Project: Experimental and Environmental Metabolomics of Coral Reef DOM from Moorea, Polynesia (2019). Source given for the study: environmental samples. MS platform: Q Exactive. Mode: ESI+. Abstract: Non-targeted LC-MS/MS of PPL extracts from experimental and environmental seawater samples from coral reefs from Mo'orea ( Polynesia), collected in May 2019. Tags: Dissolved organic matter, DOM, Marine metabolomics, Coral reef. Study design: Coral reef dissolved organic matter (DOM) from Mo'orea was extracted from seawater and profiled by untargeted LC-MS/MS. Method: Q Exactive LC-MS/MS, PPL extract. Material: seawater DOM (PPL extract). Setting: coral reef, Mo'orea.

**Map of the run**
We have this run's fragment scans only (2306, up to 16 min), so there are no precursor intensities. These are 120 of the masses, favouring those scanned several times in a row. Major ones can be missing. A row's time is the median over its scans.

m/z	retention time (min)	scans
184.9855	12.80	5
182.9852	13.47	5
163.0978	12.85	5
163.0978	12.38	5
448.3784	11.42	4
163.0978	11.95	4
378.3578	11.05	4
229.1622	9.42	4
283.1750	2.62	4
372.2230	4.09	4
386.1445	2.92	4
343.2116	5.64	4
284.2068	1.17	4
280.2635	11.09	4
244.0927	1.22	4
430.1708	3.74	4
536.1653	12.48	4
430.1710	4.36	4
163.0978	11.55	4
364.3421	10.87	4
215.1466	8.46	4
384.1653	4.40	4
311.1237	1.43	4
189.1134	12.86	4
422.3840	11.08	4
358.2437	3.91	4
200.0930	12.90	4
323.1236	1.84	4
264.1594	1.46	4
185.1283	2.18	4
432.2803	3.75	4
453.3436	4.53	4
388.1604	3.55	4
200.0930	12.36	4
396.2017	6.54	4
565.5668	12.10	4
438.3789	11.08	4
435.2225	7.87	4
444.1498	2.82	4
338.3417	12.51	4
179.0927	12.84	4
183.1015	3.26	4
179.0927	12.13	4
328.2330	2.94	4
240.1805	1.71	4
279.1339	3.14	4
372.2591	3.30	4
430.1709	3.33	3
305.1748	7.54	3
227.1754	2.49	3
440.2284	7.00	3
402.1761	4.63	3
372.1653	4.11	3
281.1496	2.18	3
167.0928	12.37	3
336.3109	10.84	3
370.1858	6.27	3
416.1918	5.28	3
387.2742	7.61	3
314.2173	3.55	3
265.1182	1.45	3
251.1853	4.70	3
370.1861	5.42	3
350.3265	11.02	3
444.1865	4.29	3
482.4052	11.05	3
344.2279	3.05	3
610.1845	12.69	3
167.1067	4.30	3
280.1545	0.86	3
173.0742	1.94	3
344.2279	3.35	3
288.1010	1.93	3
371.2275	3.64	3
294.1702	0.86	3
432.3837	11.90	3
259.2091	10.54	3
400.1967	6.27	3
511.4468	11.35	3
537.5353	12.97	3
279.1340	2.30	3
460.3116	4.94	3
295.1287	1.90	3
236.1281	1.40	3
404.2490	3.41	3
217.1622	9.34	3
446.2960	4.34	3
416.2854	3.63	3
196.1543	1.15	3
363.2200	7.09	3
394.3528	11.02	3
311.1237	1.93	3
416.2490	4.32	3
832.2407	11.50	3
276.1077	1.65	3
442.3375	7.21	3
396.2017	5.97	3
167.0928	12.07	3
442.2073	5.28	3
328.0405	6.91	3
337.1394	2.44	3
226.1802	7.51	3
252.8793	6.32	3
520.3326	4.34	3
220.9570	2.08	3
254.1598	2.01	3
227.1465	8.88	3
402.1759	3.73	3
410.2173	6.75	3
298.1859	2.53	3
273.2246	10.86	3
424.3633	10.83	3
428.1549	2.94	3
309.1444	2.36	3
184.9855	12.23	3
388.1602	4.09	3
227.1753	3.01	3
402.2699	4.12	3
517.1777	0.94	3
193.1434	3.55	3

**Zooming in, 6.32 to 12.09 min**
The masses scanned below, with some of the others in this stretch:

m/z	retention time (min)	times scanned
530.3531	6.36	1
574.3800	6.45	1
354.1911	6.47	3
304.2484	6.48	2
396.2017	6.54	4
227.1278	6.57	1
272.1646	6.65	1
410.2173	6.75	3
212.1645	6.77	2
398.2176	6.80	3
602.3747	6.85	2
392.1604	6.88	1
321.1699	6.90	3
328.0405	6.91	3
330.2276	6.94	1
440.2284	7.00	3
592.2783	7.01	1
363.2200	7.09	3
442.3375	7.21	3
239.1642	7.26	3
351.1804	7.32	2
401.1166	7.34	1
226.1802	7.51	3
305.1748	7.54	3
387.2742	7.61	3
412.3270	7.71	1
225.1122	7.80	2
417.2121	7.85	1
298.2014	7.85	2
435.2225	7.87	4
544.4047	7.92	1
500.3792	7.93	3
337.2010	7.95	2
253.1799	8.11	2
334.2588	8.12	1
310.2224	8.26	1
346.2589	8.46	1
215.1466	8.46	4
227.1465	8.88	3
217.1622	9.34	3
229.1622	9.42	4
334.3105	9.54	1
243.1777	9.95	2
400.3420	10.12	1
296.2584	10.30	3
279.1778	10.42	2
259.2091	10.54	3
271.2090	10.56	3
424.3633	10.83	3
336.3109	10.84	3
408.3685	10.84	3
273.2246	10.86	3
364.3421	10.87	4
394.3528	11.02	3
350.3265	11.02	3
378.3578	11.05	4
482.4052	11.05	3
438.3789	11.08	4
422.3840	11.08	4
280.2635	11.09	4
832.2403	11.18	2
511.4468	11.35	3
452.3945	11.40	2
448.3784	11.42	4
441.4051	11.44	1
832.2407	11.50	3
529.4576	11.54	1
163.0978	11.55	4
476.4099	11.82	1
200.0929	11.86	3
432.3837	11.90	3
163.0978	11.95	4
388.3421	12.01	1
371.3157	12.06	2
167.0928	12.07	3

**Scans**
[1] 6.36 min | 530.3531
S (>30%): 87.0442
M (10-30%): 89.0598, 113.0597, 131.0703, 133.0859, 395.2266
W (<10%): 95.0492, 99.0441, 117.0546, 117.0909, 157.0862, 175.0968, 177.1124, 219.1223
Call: Ion C24H52NO11+, likely [M+NH4]+ of C24H48O11; structure open. (p = 0.95).
Assigned peaks: 87.0442: C4H7O2+; 89.0598: C4H9O2+; 95.0492: C6H7O+; 99.0441: C5H7O2+; 113.0597: C6H9O2+; 117.0546: C5H9O3+; 131.0703: C6H11O3+; 133.0859: C6H13O3+; 157.0862: C8H13O3+; 175.0968: C8H15O4+; 177.1124: C8H17O4+; 219.1223: C10H19O5+

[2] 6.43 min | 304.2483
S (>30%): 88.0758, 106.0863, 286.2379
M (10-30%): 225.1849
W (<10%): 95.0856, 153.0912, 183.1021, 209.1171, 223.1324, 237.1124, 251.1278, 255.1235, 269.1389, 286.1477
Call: Ion C16H34NO4+, likely [M+H]+ of C16H33NO4; structure open. (p = 0.94). Likely class: Fatty Acyls.
Structure candidates for C16H33NO4 [M+H]+, most likely first: O=C(CCCCCCCCCCCO)N(CCO)CCO (in silico): 0.11; O=C(CCCCCCCCCCCO)OCCNCCO (in silico): 0.03; none of these: 0.86
Assigned peaks: 88.0758: C4H10NO+; 95.0856: C7H11+; 106.0863: C4H12NO2+ (loss of C12H22O2); 153.0912: C9H13O2+; 225.1849: C14H25O2+; 286.2379: C16H32NO3+ (loss of H2O)

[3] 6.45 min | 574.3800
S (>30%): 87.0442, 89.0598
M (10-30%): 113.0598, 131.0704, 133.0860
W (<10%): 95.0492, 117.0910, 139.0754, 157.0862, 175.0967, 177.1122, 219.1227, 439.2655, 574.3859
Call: Ion C26H56NO12+, likely [M+NH4]+ of C26H52O12; structure open. (p = 0.97).
Structure candidates for C26H52O12 [M+NH4]+, most likely first: CCCCOCCOCCOCCOCCOCCOCCOCCOCCOCCOCCOC(C)=O: 0.11; none of these: 0.89
Assigned peaks: 87.0442: C4H7O2+; 89.0598: C4H9O2+; 95.0492: C6H7O+; 113.0598: C6H9O2+; 117.0910: C6H13O2+; 131.0704: C6H11O3+; 133.0860: C6H13O3+; 157.0862: C8H13O3+; 175.0967: C8H15O4+; 177.1122: C8H17O4+; 219.1227: C10H19O5+; 574.3859: C26H56NO12+ (precursor)

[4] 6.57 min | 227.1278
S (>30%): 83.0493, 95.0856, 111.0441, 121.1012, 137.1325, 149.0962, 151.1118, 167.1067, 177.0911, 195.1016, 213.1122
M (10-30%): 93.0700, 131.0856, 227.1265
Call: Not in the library, but it fragments like Methyl jasmonate (CCC=CCC1C(=O)CCC1CC(=O)OC) offset by +1.9793 = +O -CH2. So [M+H]+ of C12H18O4. The scaffold is a hypothesis.
Assigned peaks: 83.0493: C5H7O+ (loss of C7H12O3); 93.0700: C7H9+ (loss of C5H10O4); 95.0856: C7H11+ (loss of C5H8O4); 111.0441: C6H7O2+ (loss of C6H12O2); 121.1012: C9H13+ (loss of C3H6O4); 131.0856: C10H11+; 149.0962: C10H13O+ (loss of C2H6O3); 151.1118: C10H15O+ (loss of C2H4O3); 167.1067: C10H15O2+ (loss of C2H4O2); 177.0911: C11H13O2+; 195.1016: C11H15O3+ (loss of CH4O); 227.1265: C12H19O4+ (precursor)

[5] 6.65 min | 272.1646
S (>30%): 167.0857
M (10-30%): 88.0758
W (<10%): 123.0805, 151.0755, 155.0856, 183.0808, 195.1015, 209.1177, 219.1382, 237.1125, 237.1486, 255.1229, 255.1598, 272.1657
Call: Likely Diphenhydramine-N-oxide, C[N+](C)([O-])CCOC(c1ccccc1)c1ccccc1 (C17H21NO2, [M+H]+). (p = 0.88). Likely class: Benzene and substituted derivatives.
Structure candidates for C17H21NO2 [M+H]+, most likely first: Diphenhydramine-N-oxide, C[N+](C)([O-])CCOC(c1ccccc1)c1ccccc1: 0.88; none of these: 0.12
Assigned peaks: 88.0758: C4H10NO+ (loss of C13H12O); 167.0857: C13H11+ (loss of C4H11NO2); 272.1657: C17H22NO2+ (precursor)

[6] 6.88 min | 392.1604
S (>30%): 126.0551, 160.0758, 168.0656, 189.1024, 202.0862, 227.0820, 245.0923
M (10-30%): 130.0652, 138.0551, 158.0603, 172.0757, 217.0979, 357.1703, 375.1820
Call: Ion C22H22N3O4+, likely [M+H]+ of C22H21N3O4; structure open. (p = 0.96).
Structure candidates for C22H21N3O4 [M+H]+, most likely first: N#CCCOc1ccc(C2OC(c3c[nH]c4ccccc34)C(=O)NC2CO)cc1: 0.22; none of these: 0.78
Assigned peaks: 126.0551: C6H8NO2+; 130.0652: C9H8N+; 138.0551: C7H8NO2+; 158.0603: C10H8NO+; 160.0758: C10H10NO+; 168.0656: C8H10NO3+; 172.0757: C11H10NO+; 189.1024: C11H13N2O+; 202.0862: C12H12NO2+ (loss of C10H10N2O2); 217.0979: C12H13N2O2+ (loss of C10H9NO2); 227.0820: C13H11N2O2+ (loss of C9H11NO2); 245.0923: C13H13N2O3+ (loss of C9H9NO)

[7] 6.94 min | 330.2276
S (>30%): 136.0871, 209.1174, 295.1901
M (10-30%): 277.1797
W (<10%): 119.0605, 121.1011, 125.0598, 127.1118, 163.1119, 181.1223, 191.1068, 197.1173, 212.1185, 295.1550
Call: Ion C17H32NO5+, likely [M+NH4]+ of C17H28O5; structure open.

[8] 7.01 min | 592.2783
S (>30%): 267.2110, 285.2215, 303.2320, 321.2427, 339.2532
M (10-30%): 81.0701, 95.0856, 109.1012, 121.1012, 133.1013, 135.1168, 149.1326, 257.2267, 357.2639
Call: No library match. Candidate ion formulas, none certain: C27H46NO11S+, score 0.19. Low-mass fragments fit 149.1326 C11H17+, 135.1168 C10H15+, 133.1013 C10H13+, 121.1012 C9H13+, 109.1012 C8H13+, 95.0856 C7H11+, 81.0701 C6H9+.

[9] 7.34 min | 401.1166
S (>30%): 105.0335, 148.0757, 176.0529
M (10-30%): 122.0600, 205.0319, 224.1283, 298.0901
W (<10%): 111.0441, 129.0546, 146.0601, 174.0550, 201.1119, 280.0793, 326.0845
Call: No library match. Candidate ion formulas, none certain: C20H21N2O5S+, score 0.76; C14H22N2NaO10+, score 0.13. Top candidate: [M+H]+ of C20H20N2O5S. If C20H21N2O5S+: fragments: 326.0845 C18H16NO3S+, 298.0901 C17H16NO2S+, 280.0793 C17H14NOS+, 205.0319 C11H9O2S+, 176.0529 C10H10NS+, 174.0550 C10H8NO2+, 148.0757 C9H10NO+, 146.0601 C9H8NO+, 129.0546 C6H9O3+, 122.0600 C7H8NO+, 111.0441 C6H7O2+, 105.0335 C7H5O+.

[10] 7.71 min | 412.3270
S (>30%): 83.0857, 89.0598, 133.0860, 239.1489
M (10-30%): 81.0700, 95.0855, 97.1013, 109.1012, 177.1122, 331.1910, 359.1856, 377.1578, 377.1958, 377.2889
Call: Ion C20H46NO7+, likely [M+NH4]+ of C20H42O7; structure open. (p = 0.91). Likely class: Organooxygen compounds. This scan alone may not settle the call.
Structure candidates for C20H42O7 [M+NH4]+, most likely first: OCCCCCCCCCCOCCOCCOCCOCCOCCO (in silico): 0.08; CCCCCCCCC(O)COCCOCCOCCOCCOCCO: 0.06; none of these: 0.86
Assigned peaks: 81.0700: C6H9+; 83.0857: C6H11+; 89.0598: C4H9O2+; 95.0855: C7H11+; 97.1013: C7H13+; 109.1012: C8H13+; 133.0860: C6H13O3+; 177.1122: C8H17O4+; 239.1489: C10H23O6+ (loss of C10H23NO); 377.2889: C20H41O6+ (loss of H2O + NH3)

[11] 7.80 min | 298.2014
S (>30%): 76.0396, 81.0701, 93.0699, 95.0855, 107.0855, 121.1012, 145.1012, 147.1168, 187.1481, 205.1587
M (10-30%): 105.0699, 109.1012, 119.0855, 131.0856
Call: A weak lead: FA 14:2;O amide of glycine, C16H27NO4, [M+H]+. (p = 0.54).
Assigned peaks: 76.0396: C2H6NO2+; 81.0701: C6H9+; 93.0699: C7H9+; 95.0855: C7H11+; 105.0699: C8H9+ (loss of C8H19NO4); 107.0855: C8H11+ (loss of C8H17NO4); 109.1012: C8H13+ (loss of C8H15NO4); 119.0855: C9H11+ (loss of C7H17NO4); 121.1012: C9H13+ (loss of C7H15NO4); 131.0856: C10H11+; 145.1012: C11H13+; 147.1168: C11H15+ (loss of C5H13NO4); 187.1481: C14H19+; 205.1587: C14H21O+ (loss of C2H7NO3)

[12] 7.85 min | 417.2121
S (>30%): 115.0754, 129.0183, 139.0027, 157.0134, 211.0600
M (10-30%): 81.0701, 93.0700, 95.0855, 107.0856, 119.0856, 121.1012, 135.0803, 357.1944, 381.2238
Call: The ion is C20H33O9+. (p = 0.98). Likely class: Carboxylic acids and derivatives.
Assigned peaks: 81.0701: C6H9+; 93.0700: C7H9+; 95.0855: C7H11+; 107.0856: C8H11+; 115.0754: C6H11O2+; 119.0856: C9H11+; 121.1012: C9H13+; 129.0183: C5H5O4+; 135.0803: C9H11O+; 157.0134: C6H5O5+; 211.0600: C10H11O5+

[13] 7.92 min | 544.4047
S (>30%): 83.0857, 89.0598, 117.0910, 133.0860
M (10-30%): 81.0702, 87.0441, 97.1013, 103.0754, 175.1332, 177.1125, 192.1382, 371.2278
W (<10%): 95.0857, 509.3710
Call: The ion is C26H58NO10+. (p = 0.98).
Assigned peaks: 81.0702: C6H9+; 83.0857: C6H11+; 87.0441: C4H7O2+; 89.0598: C4H9O2+; 95.0857: C7H11+; 97.1013: C7H13+; 103.0754: C5H11O2+; 117.0910: C6H13O2+; 133.0860: C6H13O3+; 175.1332: C9H19O3+; 177.1125: C8H17O4+; 192.1382: C12H18NO+; 371.2278: C16H35O9+ (loss of C10H23NO)

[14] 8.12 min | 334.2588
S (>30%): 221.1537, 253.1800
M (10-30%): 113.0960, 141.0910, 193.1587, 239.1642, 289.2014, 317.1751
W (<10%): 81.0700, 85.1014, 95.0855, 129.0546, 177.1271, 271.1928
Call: Ion C17H36NO5+, likely [M+NH4]+ of C17H32O5; structure open. (p = 0.91).
Assigned peaks: 81.0700: C6H9+; 85.1014: C6H13+; 95.0855: C7H11+; 113.0960: C7H13O+; 129.0546: C6H9O3+; 141.0910: C8H13O2+; 177.1271: C12H17O+; 221.1537: C14H21O2+; 239.1642: C14H23O3+; 253.1800: C15H25O3+; 289.2014: C15H29O5+ (loss of C2H7N)

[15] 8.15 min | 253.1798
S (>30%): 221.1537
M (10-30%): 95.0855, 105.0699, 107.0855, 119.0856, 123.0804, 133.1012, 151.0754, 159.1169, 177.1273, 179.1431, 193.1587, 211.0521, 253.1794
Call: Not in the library, but it fragments like Methyl jasmonate (CCC=CCC1C(=O)CCC1CC(=O)OC) offset by +28.0313 = +C2H4. Likely C15H24O3, observed as [M+H]+. The scaffold is a hypothesis.
Assigned peaks: 95.0855: C7H11+ (loss of C8H14O3); 105.0699: C8H9+ (loss of C7H16O3); 107.0855: C8H11+ (loss of C7H14O3); 119.0856: C9H11+ (loss of C6H14O3); 123.0804: C8H11O+ (loss of C7H14O2); 133.1012: C10H13+ (loss of C5H12O3); 151.0754: C9H11O2+ (loss of C6H14O); 159.1169: C12H15+; 177.1273: C12H17O+ (loss of C3H8O2); 179.1431: C12H19O+ (loss of C3H6O2); 193.1587: C13H21O+ (loss of C2H4O2); 221.1537: C14H21O2+ (loss of CH4O); 253.1794: C15H25O3+ (precursor)

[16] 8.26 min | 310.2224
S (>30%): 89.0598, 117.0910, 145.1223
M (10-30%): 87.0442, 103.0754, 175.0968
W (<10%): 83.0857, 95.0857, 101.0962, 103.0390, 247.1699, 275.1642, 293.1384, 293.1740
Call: Ion C14H32NO6+, likely [M+NH4]+ of C14H28O6; structure open. (p = 0.94).
Structure candidates for C14H28O6 [M+NH4]+, most likely first: CCCCOCCOCCOCC(=O)OCCOCC (in silico): 0.08; ethyl 2-[2-[2-(2-butoxyethoxy)ethoxy]ethoxy]acetate, CCCCOCCOCCOCCOCC(=O)OCC: 0.05; none of these: 0.87
Assigned peaks: 87.0442: C4H7O2+; 89.0598: C4H9O2+; 101.0962: C6H13O+; 103.0390: C4H7O3+; 103.0754: C5H11O2+; 117.0910: C6H13O2+ (loss of C8H19NO4); 145.1223: C8H17O2+ (loss of C6H15NO4)

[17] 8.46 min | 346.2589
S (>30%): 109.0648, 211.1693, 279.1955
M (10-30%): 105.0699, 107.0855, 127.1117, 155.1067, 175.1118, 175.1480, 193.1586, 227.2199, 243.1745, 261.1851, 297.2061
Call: Ion C18H36NO5+, likely [M+NH4]+ of C18H32O5; structure open. (p = 0.97).
Assigned peaks: 105.0699: C8H9+; 107.0855: C8H11+; 109.0648: C7H9O+; 127.1117: C8H15O+; 155.1067: C9H15O2+ (loss of C9H21NO3); 175.1118: C12H15O+; 175.1480: C13H19+; 211.1693: C13H23O2+ (loss of C5H13NO3); 243.1745: C17H23O+; 261.1851: C17H25O2+; 279.1955: C17H27O3+; 297.2061: C17H29O4+

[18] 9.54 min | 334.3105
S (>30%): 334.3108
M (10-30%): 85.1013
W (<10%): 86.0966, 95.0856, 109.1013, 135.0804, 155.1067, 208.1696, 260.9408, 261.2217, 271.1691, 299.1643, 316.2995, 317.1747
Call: The ion is C22H40NO+. (p = 0.97).
Assigned peaks: 85.1013: C6H13+; 86.0966: C5H12N+; 95.0856: C7H11+; 109.1013: C8H13+; 135.0804: C9H11O+ (loss of C13H29N); 208.1696: C13H22NO+ (loss of C9H18); 261.2217: C18H29O+ (loss of C4H11N); 316.2995: C22H38N+ (loss of H2O); 334.3108: C22H40NO+ (precursor)

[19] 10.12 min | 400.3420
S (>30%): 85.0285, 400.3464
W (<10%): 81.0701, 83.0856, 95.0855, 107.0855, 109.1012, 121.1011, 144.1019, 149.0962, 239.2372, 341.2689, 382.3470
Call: [M+H]+ of CAR 16:0, C23H45NO4; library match, given at the level the spectrum supports. The spectrum gives chain length, not branching or attachment site.
Assigned peaks: 83.0856: C6H11+; 85.0285: C4H5O2+; 95.0855: C7H11+; 144.1019: C7H14NO2+; 239.2372: C16H31O+ (loss of C7H15NO3); 341.2689: C20H37O4+ (loss of C3H9N); 400.3464: C23H46NO4+ (precursor)

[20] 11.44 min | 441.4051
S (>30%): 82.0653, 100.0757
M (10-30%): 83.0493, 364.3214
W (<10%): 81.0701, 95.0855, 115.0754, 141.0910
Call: Best ion formula, uncertain: C26H53N2O3+. (p = 0.59).
Assigned peaks: 82.0653: C5H8N+; 83.0493: C5H7O+; 100.0757: C5H10NO+; 115.0754: C6H11O2+; 364.3214: C23H42NO2+

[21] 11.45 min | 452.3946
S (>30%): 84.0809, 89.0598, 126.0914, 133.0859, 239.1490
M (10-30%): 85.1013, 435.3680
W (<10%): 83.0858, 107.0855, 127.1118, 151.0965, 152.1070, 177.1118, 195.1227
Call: The ion is C24H54NO6+. (p = 0.99).
Assigned peaks: 85.1013: C6H13+; 107.0855: C8H11+; 127.1118: C8H15O+; 151.0965: C6H15O4+; 239.1490: C10H23O6+; 435.3680: C24H51O6+ (loss of NH3)

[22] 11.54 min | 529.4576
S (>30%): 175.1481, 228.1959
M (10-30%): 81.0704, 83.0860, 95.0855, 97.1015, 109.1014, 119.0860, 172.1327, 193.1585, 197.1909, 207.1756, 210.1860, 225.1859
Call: The ion is C30H61N2O5+. Another ion of the same compound would help confirm this. (p = 0.91).
Assigned peaks: 81.0704: C6H9+; 83.0860: C6H11+; 95.0855: C7H11+; 97.1015: C7H13+; 109.1014: C8H13+; 119.0860: C9H11+; 172.1327: C9H18NO2+; 175.1481: C13H19+; 193.1585: C13H21O+; 197.1909: C13H25O+; 210.1860: C13H24NO+; 225.1859: C14H25O2+; 228.1959: C13H26NO2+

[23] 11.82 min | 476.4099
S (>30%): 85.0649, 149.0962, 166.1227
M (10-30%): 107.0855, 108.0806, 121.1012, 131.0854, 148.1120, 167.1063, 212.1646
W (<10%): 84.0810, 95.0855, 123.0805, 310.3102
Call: Ion C30H54NO3+, likely [M+H]+ of C30H53NO3; structure open. (p = 0.72).
Assigned peaks: 84.0810: C5H10N+; 85.0649: C5H9O+; 95.0855: C7H11+; 107.0855: C8H11+; 108.0806: C7H10N+; 121.1012: C9H13+; 123.0805: C8H11O+; 131.0854: C10H11+; 148.1120: C10H14N+; 149.0962: C10H13O+; 166.1227: C10H16NO+; 167.1063: C10H15O2+; 212.1646: C12H22NO2+; 310.3102: C20H40NO+ (loss of C10H14O2)

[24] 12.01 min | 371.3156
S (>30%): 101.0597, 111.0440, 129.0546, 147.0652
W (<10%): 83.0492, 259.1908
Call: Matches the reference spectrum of Di(2-ethylhexyl) adipate. Formula C22H42O4, ion [M+H]+, structure CCCCC(CC)COC(=O)CCCCC(=O)OCC(CC)CCCC. Belongs to Fatty Acyls.
Assigned peaks: 83.0492: C5H7O+; 101.0597: C5H9O2+; 111.0440: C6H7O2+; 129.0546: C6H9O3+; 147.0652: C6H11O4+; 259.1908: C14H27O4+ (loss of C8H16)

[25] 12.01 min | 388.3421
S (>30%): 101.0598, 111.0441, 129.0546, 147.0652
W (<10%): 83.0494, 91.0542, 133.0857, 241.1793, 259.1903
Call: Appears at about the same time as scan 24, and together they fit one molecule, C22H42O4, as [M+H]+ there and [M+NH4]+ here. That would make the ion C22H46NO4+.
Assigned peaks: 83.0494: C5H7O+; 101.0598: C5H9O2+; 111.0441: C6H7O2+; 129.0546: C6H9O3+; 147.0652: C6H11O4+; 259.1903: C14H27O4+ (loss of C8H19N)

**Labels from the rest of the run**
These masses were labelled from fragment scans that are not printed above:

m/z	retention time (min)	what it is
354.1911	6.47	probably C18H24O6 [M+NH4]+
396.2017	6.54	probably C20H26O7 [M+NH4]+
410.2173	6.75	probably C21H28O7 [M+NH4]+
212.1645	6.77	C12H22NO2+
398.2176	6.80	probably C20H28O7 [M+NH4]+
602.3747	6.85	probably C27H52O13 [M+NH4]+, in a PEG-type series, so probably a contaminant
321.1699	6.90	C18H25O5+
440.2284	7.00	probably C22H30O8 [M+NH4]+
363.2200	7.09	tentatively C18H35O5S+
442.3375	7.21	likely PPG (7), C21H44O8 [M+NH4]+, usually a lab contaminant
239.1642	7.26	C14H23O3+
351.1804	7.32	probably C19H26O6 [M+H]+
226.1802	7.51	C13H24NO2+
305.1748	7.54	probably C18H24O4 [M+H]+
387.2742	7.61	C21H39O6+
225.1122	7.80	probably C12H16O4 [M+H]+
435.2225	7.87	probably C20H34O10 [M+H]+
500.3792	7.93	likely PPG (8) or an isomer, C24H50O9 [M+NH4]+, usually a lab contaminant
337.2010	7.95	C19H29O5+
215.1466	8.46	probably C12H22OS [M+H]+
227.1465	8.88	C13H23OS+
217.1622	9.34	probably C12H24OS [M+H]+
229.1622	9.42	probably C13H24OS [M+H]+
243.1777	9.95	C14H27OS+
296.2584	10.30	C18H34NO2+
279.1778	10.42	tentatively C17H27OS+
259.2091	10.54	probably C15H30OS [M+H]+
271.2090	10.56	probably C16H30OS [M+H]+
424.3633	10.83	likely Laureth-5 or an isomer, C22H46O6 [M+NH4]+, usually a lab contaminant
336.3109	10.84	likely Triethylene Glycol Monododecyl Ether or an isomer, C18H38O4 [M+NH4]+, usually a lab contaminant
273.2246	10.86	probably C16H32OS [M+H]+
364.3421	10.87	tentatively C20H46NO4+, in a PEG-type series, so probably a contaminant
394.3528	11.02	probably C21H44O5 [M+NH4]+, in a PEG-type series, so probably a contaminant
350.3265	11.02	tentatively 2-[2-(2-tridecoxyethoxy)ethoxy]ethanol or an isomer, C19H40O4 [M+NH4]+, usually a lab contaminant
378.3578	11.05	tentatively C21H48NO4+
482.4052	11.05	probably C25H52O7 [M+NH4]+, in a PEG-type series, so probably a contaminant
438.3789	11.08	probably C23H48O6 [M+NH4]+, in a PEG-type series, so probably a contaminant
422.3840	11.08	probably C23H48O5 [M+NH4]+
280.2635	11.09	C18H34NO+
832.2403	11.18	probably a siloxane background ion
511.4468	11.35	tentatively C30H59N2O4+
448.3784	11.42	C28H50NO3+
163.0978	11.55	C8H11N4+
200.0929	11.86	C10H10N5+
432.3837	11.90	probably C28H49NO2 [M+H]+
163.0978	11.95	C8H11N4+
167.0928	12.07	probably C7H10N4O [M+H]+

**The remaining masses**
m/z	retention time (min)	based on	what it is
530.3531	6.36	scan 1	probably C24H48O11 [M+NH4]+, in a PEG-type series, so probably a contaminant
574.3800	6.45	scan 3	probably C26H52O12 [M+NH4]+, in a PEG-type series, so probably a contaminant
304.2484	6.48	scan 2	probably C16H33NO4 [M+H]+
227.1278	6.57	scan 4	probably C12H18O4 [M+H]+
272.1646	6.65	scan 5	likely Diphenhydramine-N-oxide, C17H21NO2 [M+H]+
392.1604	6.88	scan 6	probably C22H21N3O4 [M+H]+
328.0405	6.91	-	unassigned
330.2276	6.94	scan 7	probably C17H28O5 [M+NH4]+
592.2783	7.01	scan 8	unassigned
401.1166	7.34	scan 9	unassigned
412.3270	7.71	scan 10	probably C20H42O7 [M+NH4]+
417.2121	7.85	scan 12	C20H33O9+
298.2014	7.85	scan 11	tentatively FA 14:2;O amide of glycine, C16H27NO4 [M+H]+
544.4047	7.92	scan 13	C26H58NO10+
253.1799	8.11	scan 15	probably C15H24O3 [M+H]+
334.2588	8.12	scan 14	probably C17H32O5 [M+NH4]+
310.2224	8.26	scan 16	probably C14H28O6 [M+NH4]+
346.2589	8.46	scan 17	probably C18H32O5 [M+NH4]+
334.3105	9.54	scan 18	C22H40NO+
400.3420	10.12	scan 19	putatively CAR 16:0, C23H45NO4 [M+H]+
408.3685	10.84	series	probably a PEG-type polymer or detergent, in a series 44.026 Da apart in neutral mass
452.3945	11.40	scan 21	C24H54NO6+, in a PEG-type series, so probably a contaminant
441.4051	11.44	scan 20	tentatively C26H53N2O3+
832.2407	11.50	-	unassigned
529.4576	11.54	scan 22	probably C30H61N2O5+
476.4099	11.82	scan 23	probably C30H53NO3 [M+H]+
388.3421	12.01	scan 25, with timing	probably [M+NH4]+ of the molecule that gives 371.3157 (putatively Di(2-ethylhexyl) adipate), usually a lab contaminant
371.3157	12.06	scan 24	putatively Di(2-ethylhexyl) adipate, C22H42O4 [M+H]+, usually a lab contaminant

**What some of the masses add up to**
- At 12.06 min, 2 masses probably come from one molecule, putatively Di(2-ethylhexyl) adipate (C22H42O4), usually a lab contaminant: 371.3157 [M+H]+ and 388.3421 [M+NH4]+.